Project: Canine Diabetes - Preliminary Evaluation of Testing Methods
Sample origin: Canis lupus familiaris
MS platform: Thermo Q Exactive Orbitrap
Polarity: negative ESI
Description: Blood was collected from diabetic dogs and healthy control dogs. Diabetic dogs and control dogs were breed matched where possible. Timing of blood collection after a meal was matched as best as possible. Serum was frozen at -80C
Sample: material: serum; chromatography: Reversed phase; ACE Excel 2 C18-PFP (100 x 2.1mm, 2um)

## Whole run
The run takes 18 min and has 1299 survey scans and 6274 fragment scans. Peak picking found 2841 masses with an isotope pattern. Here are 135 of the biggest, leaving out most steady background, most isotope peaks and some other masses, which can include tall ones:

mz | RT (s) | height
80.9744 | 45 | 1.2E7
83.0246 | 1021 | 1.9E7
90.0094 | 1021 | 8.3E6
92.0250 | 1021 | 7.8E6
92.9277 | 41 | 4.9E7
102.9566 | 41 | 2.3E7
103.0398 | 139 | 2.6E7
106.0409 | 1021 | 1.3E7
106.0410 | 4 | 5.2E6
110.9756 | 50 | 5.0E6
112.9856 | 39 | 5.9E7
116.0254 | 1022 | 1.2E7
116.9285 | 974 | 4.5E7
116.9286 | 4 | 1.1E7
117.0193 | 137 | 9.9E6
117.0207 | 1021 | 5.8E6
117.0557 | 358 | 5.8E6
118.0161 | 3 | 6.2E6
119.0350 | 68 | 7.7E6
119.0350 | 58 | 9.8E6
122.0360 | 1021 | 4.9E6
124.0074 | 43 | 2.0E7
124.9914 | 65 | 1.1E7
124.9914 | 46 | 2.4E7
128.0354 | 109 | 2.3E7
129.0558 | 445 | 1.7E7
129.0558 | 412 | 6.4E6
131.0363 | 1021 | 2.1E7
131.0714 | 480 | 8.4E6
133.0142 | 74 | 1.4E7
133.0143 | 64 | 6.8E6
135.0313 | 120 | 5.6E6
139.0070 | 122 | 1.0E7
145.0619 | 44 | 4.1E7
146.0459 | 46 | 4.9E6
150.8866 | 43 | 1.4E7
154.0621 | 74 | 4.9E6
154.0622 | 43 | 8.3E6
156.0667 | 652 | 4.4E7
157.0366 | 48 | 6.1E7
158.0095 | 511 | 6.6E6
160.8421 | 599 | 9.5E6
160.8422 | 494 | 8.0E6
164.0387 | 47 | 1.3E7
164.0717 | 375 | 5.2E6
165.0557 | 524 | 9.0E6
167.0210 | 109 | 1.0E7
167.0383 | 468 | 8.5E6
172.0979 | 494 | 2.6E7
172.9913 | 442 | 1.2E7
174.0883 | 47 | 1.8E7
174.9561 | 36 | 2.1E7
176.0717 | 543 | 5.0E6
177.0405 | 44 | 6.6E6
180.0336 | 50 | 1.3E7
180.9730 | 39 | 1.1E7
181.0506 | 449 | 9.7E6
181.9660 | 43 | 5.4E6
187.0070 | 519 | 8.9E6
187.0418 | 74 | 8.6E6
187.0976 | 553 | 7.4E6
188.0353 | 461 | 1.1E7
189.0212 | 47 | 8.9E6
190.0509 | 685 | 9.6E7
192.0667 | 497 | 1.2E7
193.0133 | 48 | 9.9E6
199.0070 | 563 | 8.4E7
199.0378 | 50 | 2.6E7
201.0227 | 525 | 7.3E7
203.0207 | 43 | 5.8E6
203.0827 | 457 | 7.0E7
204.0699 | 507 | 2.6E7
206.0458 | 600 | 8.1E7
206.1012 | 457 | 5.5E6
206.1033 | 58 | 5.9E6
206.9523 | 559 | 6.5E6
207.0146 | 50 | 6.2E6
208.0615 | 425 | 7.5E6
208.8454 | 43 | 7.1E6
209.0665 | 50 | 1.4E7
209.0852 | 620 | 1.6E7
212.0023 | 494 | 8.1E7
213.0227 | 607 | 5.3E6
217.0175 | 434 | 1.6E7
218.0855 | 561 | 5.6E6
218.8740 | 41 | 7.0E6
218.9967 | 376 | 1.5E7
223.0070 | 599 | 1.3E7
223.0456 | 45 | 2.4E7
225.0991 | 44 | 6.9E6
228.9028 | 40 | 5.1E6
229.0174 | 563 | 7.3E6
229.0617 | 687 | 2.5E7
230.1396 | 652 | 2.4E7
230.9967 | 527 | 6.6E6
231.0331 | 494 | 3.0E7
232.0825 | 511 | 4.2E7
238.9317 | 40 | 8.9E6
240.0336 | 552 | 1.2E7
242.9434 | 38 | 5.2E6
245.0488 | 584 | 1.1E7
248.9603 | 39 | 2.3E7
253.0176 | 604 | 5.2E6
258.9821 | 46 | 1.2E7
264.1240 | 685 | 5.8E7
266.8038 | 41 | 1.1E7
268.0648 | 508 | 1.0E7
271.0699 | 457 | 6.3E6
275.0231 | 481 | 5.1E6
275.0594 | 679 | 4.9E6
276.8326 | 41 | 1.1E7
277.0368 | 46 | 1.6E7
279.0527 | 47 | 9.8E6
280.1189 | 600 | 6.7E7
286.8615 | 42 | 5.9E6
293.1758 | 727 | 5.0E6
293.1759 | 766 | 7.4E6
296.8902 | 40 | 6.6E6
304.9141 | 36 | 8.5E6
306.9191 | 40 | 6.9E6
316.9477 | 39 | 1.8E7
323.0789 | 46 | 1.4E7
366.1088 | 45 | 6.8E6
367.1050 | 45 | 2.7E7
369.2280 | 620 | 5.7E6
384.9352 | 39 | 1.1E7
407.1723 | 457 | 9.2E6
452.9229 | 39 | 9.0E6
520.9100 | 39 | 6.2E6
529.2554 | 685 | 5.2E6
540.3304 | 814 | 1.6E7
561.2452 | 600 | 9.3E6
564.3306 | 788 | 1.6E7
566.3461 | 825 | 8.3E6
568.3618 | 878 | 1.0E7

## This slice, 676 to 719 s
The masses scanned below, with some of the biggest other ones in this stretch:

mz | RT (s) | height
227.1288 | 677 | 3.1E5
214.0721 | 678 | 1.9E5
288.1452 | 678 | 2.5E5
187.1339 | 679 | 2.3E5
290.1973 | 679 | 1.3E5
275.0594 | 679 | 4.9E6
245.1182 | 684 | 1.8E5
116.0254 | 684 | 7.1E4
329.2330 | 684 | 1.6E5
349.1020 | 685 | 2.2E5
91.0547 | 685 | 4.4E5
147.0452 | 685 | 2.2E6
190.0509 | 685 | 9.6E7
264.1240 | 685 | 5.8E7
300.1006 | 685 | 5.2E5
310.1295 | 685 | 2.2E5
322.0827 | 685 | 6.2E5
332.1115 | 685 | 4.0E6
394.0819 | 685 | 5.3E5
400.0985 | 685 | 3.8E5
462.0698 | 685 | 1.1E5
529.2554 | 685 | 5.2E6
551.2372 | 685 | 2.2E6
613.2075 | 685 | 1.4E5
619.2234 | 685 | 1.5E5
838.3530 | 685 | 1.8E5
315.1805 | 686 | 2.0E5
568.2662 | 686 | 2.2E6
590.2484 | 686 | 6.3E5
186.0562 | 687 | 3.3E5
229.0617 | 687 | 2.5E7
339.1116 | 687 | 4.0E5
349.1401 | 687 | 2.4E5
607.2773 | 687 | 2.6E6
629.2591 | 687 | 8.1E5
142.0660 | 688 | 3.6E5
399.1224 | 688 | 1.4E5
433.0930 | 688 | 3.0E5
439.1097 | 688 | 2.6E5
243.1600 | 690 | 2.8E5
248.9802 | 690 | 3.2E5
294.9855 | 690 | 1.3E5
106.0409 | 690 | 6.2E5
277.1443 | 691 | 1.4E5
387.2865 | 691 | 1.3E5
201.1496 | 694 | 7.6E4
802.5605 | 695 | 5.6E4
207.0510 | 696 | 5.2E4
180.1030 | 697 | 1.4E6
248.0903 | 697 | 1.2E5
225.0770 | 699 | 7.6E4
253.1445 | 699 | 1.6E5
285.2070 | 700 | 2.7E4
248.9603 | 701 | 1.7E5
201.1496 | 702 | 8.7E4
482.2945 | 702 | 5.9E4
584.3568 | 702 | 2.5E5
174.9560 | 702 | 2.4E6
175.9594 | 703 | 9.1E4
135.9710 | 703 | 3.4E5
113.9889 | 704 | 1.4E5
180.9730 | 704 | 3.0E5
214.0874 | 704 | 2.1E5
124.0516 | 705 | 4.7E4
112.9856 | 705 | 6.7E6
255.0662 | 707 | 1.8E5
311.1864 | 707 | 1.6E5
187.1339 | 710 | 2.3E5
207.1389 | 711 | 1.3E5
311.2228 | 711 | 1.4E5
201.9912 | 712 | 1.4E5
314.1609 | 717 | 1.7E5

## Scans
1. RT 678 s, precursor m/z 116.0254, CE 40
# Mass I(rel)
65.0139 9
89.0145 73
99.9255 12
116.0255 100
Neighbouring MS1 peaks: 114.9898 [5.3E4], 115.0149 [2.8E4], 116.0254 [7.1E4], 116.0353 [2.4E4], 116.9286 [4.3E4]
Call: Likely formula C6H3N3 ([M-H]-, ion C6H2N3-). Estimated probability 0.99.
Chance of each structure for C6H3N3 [M-H]-: prop-2-ene-1,1,3-tricarbonitrile, N#CC=CC(C#N)C#N, p=37%; 1H-pyrrole-3,4-dicarbonitrile, N#Cc1c[nH]cc1C#N, p=5%; none of these, p=58%

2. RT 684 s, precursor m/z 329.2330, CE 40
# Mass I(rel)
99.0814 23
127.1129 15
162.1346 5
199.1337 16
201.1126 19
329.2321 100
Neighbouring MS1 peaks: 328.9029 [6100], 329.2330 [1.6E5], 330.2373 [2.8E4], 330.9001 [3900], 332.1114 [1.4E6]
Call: The ion is C18H33O5-. Estimated probability 0.96.
Assigned peaks: m/z 329.2321 precursor; m/z 201.1126 C10H17O4-; m/z 199.1337 C11H19O3-; m/z 127.1129 C8H15O-; m/z 99.0814 C6H11O-

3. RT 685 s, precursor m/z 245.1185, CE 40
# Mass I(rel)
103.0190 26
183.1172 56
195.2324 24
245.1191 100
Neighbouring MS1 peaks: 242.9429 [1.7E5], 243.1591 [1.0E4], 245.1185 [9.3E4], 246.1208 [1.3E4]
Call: The ion is C15H17O3-. Estimated probability 0.99.
Assigned peaks: m/z 245.1191 precursor; m/z 183.1172 C14H15- (loss of CH2O3)

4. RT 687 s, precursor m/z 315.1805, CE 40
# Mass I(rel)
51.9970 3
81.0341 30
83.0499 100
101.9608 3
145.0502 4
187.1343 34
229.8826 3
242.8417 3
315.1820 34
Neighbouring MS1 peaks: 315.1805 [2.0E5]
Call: Likely formula C16H28O6 ([M-H]-, ion C16H27O6-). Estimated probability 1.00.
Assigned peaks: m/z 315.1820 precursor; m/z 187.1343 C10H19O3-; m/z 83.0499 C5H7O-; m/z 81.0341 C5H5O-
Chance of each structure for C16H28O6 [M-H]-: O=C(O)CCCCCCCCCOC(=O)CCCCC(=O)O (in silico), p=16%; none of these, p=84%

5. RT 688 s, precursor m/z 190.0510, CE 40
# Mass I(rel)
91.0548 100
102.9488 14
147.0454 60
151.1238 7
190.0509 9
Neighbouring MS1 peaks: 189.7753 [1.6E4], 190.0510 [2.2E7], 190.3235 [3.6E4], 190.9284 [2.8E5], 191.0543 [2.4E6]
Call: The ion is C10H8NO3-. Estimated probability 0.99.
Assigned peaks: m/z 190.0509 precursor; m/z 147.0454 C9H7O2- (loss of HNCO); m/z 91.0548 C7H7- (loss of C3HNO3)

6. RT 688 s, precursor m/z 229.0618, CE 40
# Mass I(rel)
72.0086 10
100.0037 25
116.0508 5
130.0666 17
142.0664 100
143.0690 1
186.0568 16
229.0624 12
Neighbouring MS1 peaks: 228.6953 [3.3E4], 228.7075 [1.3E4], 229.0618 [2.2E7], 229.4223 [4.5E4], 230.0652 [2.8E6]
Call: The ion is C12H9N2O3-. Estimated probability 1.00.
Assigned peaks: m/z 229.0624 precursor; m/z 186.0568 C11H8NO2- (loss of HNCO); m/z 142.0664 C10H8N- (loss of C2HNO3); m/z 130.0666 C9H8N- (loss of C3HNO3); m/z 116.0508 C8H6N-; m/z 100.0037 C3H2NO3-; m/z 72.0086 C2H2NO2-

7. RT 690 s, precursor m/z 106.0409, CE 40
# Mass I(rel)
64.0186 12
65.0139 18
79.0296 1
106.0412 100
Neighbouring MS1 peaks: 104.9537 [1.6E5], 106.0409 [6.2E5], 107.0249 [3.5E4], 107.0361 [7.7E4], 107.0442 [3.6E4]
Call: Likely formula C5H5N3 ([M-H]-, ion C5H4N3-). Estimated probability 0.98.
Assigned peaks: m/z 106.0412 precursor; m/z 79.0296 C4H3N2- (loss of HCN); m/z 65.0139 C3HN2- (loss of C2H3N); m/z 64.0186 C4H2N- (loss of CH2N2)
Chance of each structure for C5H5N3 [M-H]-: 2-(1-aminoethylidene)propanedinitrile, CC(N)=C(C#N)C#N, p=6%; CC(CC#N)=NC#N (in silico), p=5%; none of these, p=89%

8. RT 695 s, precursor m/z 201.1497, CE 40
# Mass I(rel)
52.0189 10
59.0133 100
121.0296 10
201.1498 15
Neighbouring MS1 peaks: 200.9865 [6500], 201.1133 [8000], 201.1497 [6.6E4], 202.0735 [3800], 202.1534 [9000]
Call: The ion is C11H21O3-. Estimated probability 0.98.
Assigned peaks: m/z 201.1498 precursor; m/z 59.0133 C2H3O2-

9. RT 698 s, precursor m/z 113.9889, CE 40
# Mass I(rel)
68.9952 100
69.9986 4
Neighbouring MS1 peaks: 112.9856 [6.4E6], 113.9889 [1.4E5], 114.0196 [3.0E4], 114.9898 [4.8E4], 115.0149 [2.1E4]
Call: Likely Trifluoroacetic acid, O=C(O)C(F)(F)F (C2HF3O2, [M-H]-). What was isolated is the M+1 isotope of that ion. Estimated probability 0.77.

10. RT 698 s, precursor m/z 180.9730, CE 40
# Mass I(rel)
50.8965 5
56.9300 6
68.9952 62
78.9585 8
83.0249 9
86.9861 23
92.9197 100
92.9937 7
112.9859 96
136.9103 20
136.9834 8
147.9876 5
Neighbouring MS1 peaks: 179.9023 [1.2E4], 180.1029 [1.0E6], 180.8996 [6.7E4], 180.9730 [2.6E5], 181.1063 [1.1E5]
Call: The ion is C3HF3NaO4-. This ion alone may not settle the call. Estimated probability 0.91.
Assigned peaks: m/z 136.9834 C2HF3NaO2- (loss of CO2); m/z 112.9859 C2F3O2- (loss of CHNaO2); m/z 86.9861 CHFNaO2- (loss of C2F2O2); m/z 68.9952 CF3-

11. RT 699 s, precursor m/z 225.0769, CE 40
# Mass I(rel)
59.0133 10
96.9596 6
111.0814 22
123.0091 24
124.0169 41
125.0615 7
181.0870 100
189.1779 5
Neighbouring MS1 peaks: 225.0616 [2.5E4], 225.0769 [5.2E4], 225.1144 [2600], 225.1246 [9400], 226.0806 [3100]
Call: The ion is C11H13O5-. Estimated probability 0.93.
Assigned peaks: m/z 181.0870 C10H13O3- (loss of CO2); m/z 125.0615 C7H9O2-; m/z 124.0169 C6H4O3-•; m/z 111.0814 C7H11O-; m/z 59.0133 C2H3O2-

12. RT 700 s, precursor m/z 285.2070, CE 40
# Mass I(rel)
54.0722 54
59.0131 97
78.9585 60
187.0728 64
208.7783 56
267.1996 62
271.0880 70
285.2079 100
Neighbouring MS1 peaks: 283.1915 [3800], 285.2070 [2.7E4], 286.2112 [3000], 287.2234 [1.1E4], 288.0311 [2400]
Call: The ion is C16H29O4-. Much of the strong signal is not assigned to this ion.

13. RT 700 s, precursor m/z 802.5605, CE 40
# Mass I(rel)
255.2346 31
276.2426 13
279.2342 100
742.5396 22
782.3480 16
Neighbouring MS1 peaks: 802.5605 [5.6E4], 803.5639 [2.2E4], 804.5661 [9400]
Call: The fragments point to phosphatidylcholine: PC 16:0_18:2, C42H80NO8P, [M+HCOO]-.
Assigned peaks: m/z 742.5396 C41H77NO8P- (loss of C2H4O2)

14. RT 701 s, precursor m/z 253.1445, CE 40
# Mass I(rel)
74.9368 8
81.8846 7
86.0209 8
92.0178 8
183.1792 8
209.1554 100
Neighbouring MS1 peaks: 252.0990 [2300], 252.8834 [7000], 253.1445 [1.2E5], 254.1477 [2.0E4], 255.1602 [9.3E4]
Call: [M-H]- of C14H22O4; best candidate, uncertain: C=C1C(=O)OC(CCCCCCCC)C1C(=O)O. Estimated probability 0.52.
Assigned peaks: m/z 209.1554 C13H21O2- (loss of CO2)
Chance of each structure for C14H22O4 [M-H]-: C=C1C(=O)OC(CCCCCCCC)C1C(=O)O, p=52%; none of these, p=48%

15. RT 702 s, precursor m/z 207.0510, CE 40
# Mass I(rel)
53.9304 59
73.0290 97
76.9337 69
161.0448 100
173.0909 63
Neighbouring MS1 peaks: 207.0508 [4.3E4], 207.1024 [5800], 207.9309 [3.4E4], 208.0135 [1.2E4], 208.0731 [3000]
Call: The ion is C7H11O7-. Estimated probability 1.00.
Assigned peaks: m/z 161.0448 C6H9O5- (loss of CH2O2); m/z 73.0290 C3H5O2-

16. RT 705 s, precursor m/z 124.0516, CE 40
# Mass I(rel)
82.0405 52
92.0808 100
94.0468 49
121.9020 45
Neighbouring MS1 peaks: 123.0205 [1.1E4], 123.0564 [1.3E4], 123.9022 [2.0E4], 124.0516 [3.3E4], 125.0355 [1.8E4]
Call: Likely formula C5H7N3O ([M-H]-, ion C5H6N3O-).

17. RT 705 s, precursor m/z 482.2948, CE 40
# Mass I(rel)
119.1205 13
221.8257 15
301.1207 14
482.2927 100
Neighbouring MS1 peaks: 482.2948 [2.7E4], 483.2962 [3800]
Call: The ion is C26H44NO5S-. A better scan would help confirm this.

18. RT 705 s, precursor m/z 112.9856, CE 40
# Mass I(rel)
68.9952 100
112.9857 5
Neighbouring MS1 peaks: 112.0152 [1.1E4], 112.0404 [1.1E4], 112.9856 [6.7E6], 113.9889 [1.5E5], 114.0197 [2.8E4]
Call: Likely Trifluoroacetic acid, O=C(O)C(F)(F)F (C2HF3O2, [M-H]-). Estimated probability 0.77. Class: Carboxylic acids and derivatives. A better scan would help confirm this.
Assigned peaks: m/z 112.9857 precursor; m/z 68.9952 CF3- (loss of CO2)
Chance of each structure for C2HF3O2 [M-H]-: Trifluoroacetic acid, O=C(O)C(F)(F)F, p=77%; none of these, p=23%

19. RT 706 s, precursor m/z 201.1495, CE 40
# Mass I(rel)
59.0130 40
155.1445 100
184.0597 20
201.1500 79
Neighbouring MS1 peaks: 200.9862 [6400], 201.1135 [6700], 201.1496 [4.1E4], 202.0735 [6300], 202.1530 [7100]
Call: The ion is C11H21O3-. Estimated probability 1.00.
Assigned peaks: m/z 201.1500 precursor; m/z 155.1445 C10H19O- (loss of CH2O2); m/z 59.0130 C2H3O2-

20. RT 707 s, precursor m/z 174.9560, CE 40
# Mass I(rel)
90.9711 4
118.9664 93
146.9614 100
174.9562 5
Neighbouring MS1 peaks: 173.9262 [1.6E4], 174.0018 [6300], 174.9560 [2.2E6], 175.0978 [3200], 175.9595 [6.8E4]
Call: Probably not a sample metabolite as such: calcium adduct ion, CaC3H3O6-. Estimated probability 0.89.

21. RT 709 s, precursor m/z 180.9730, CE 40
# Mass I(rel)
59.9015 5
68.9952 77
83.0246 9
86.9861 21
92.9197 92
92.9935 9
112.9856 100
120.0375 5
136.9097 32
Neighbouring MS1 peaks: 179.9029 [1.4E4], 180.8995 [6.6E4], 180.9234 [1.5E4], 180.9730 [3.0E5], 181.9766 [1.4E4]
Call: Likely inorganic or metal-containing ion. Estimated probability 0.80.

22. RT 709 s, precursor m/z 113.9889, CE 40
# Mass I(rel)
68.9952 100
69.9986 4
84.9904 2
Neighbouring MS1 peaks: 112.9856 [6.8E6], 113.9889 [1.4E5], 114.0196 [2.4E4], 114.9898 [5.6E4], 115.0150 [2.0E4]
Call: Likely Trifluoroacetic acid, O=C(O)C(F)(F)F (C2HF3O2, [M-H]-). What was isolated is the M+1 isotope of that ion. Estimated probability 0.77.

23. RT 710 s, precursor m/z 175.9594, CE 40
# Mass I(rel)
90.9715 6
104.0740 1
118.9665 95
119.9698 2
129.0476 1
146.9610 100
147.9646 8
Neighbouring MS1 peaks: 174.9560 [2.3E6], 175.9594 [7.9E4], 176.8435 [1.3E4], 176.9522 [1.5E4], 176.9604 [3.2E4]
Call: Likely inorganic or metal-containing ion. Estimated probability 0.80.

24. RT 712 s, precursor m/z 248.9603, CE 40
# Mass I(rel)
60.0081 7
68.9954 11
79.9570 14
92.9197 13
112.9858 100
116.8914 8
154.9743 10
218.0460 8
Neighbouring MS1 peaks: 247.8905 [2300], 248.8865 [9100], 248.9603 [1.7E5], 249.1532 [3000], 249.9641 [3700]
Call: Likely inorganic or metal-containing ion. A better scan would help confirm this. Estimated probability 0.78.

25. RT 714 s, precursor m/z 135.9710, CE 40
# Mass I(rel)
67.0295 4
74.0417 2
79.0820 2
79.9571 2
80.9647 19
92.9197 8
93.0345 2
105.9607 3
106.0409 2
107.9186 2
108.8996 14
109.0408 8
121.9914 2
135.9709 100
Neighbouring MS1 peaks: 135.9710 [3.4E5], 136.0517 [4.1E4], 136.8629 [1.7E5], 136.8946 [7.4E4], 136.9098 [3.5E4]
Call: Likely formula C2H3NO4S ([M-H]-, ion C2H2NO4S-).

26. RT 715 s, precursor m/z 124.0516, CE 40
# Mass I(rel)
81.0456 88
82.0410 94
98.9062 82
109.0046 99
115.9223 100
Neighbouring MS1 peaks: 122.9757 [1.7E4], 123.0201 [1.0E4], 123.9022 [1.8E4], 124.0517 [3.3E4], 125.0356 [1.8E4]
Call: Likely formula C5H7N3O ([M-H]-, ion C5H6N3O-).

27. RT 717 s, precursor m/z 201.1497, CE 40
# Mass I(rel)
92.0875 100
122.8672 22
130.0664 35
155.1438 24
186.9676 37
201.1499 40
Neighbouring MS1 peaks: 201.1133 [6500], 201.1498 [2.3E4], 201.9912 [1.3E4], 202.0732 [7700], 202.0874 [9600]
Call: Best ion formula, uncertain: C11H21O3-. Much of the strong signal is not assigned to this ion.

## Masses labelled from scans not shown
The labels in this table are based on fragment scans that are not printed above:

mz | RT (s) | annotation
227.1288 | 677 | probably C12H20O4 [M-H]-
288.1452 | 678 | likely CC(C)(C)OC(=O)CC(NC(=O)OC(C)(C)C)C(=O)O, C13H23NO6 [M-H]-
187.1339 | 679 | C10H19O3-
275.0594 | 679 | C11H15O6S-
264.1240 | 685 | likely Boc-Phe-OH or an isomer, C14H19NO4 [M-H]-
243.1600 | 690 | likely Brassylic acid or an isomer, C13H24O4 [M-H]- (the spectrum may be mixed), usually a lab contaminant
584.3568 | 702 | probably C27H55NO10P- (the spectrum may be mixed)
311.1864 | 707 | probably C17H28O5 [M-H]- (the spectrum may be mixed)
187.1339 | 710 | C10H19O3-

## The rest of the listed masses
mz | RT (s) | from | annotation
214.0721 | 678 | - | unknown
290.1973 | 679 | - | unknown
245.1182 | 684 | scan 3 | C15H17O3-
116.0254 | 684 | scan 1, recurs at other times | probably C6H3N3 [M-H]- (perhaps background, or a peak's tail)
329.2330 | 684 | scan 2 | C18H33O5-
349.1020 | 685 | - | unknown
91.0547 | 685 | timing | probably an in-source fragment of the molecule that gives 190.0509 (C10H8NO3-)
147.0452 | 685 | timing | probably an in-source fragment of the molecule that gives 190.0509 (C10H8NO3-)
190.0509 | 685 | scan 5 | C10H8NO3-
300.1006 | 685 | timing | probably [M+Cl]- of the molecule that gives 264.1240 (likely Boc-Phe-OH or an isomer)
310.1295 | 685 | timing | probably [M+HCOO]- of the molecule that gives 264.1240 (likely Boc-Phe-OH or an isomer)
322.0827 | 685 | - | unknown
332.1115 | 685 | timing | probably [M-H+HCOONa]- of the molecule that gives 264.1240 (likely Boc-Phe-OH or an isomer)
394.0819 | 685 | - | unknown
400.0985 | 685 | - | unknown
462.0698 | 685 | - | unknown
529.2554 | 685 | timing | probably [2M-H]- of the molecule that gives 264.1240 (likely Boc-Phe-OH or an isomer)
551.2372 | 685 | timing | probably [2M+Na-2H]- of the molecule that gives 264.1240 (likely Boc-Phe-OH or an isomer)
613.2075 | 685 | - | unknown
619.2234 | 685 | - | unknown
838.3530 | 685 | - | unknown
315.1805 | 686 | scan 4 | probably C16H28O6 [M-H]-
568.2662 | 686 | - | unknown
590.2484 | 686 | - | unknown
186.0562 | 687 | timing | probably an in-source fragment of the molecule that gives 229.0617 (C12H9N2O3-)
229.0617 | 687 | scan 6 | C12H9N2O3-
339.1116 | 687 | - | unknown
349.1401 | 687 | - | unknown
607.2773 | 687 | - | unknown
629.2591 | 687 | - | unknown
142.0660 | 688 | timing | probably an in-source fragment of the molecule that gives 229.0617 (C12H9N2O3-)
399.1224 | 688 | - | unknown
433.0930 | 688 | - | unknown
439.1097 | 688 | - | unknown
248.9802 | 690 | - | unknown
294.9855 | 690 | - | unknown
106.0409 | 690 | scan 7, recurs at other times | probably C5H5N3 [M-H]- (perhaps background, or a peak's tail)
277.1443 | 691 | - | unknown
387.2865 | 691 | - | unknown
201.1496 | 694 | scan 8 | C11H21O3-
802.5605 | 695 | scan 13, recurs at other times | PC 16:0_18:2, C42H80NO8P [M+HCOO]- (perhaps background, or a peak's tail)
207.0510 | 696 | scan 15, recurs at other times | C7H11O7- (perhaps background, or a peak's tail)
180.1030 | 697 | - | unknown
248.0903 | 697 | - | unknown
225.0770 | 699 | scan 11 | C11H13O5-
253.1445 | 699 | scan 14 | tentatively C=C1C(=O)OC(CCCCCCCC)C1C(=O)O, C14H22O4 [M-H]-
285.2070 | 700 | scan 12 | probably C16H29O4- (the spectrum may be mixed)
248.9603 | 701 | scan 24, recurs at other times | probably an inorganic or metal-containing ion (perhaps background, or a peak's tail)
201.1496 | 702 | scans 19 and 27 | C11H21O3-
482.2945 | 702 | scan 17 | probably C26H44NO5S-
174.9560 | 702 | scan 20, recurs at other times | probably a calcium adduct ion (perhaps background, or a peak's tail)
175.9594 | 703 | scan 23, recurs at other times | probably an inorganic or metal-containing ion (perhaps background, or a peak's tail)
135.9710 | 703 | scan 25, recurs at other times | probably C2H3NO4S [M-H]- (perhaps background, or a peak's tail)
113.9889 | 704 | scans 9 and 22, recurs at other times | perhaps an isotope peak of C2F3O2- (perhaps background, or a peak's tail)
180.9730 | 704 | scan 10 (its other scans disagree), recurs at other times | probably C3HF3NaO4- (perhaps background, or a peak's tail)
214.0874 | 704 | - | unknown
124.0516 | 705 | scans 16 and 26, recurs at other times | probably C5H7N3O [M-H]- (perhaps background, or a peak's tail)
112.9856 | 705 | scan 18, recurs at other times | likely Trifluoroacetic acid, C2HF3O2 [M-H]-, usually a lab contaminant (perhaps background, or a peak's tail)
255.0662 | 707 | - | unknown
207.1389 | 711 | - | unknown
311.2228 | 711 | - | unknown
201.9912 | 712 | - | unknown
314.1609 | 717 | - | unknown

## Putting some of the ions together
- At 685 s, 6 masses probably come from one molecule, likely Boc-Phe-OH or an isomer (C14H19NO4): 264.1240 [M-H]-, 310.1295 [M+HCOO]-, 300.1006 [M+Cl]-, 332.1115 [M-H+HCOONa]-, 529.2554 [2M-H]- and 551.2372 [2M+Na-2H]-.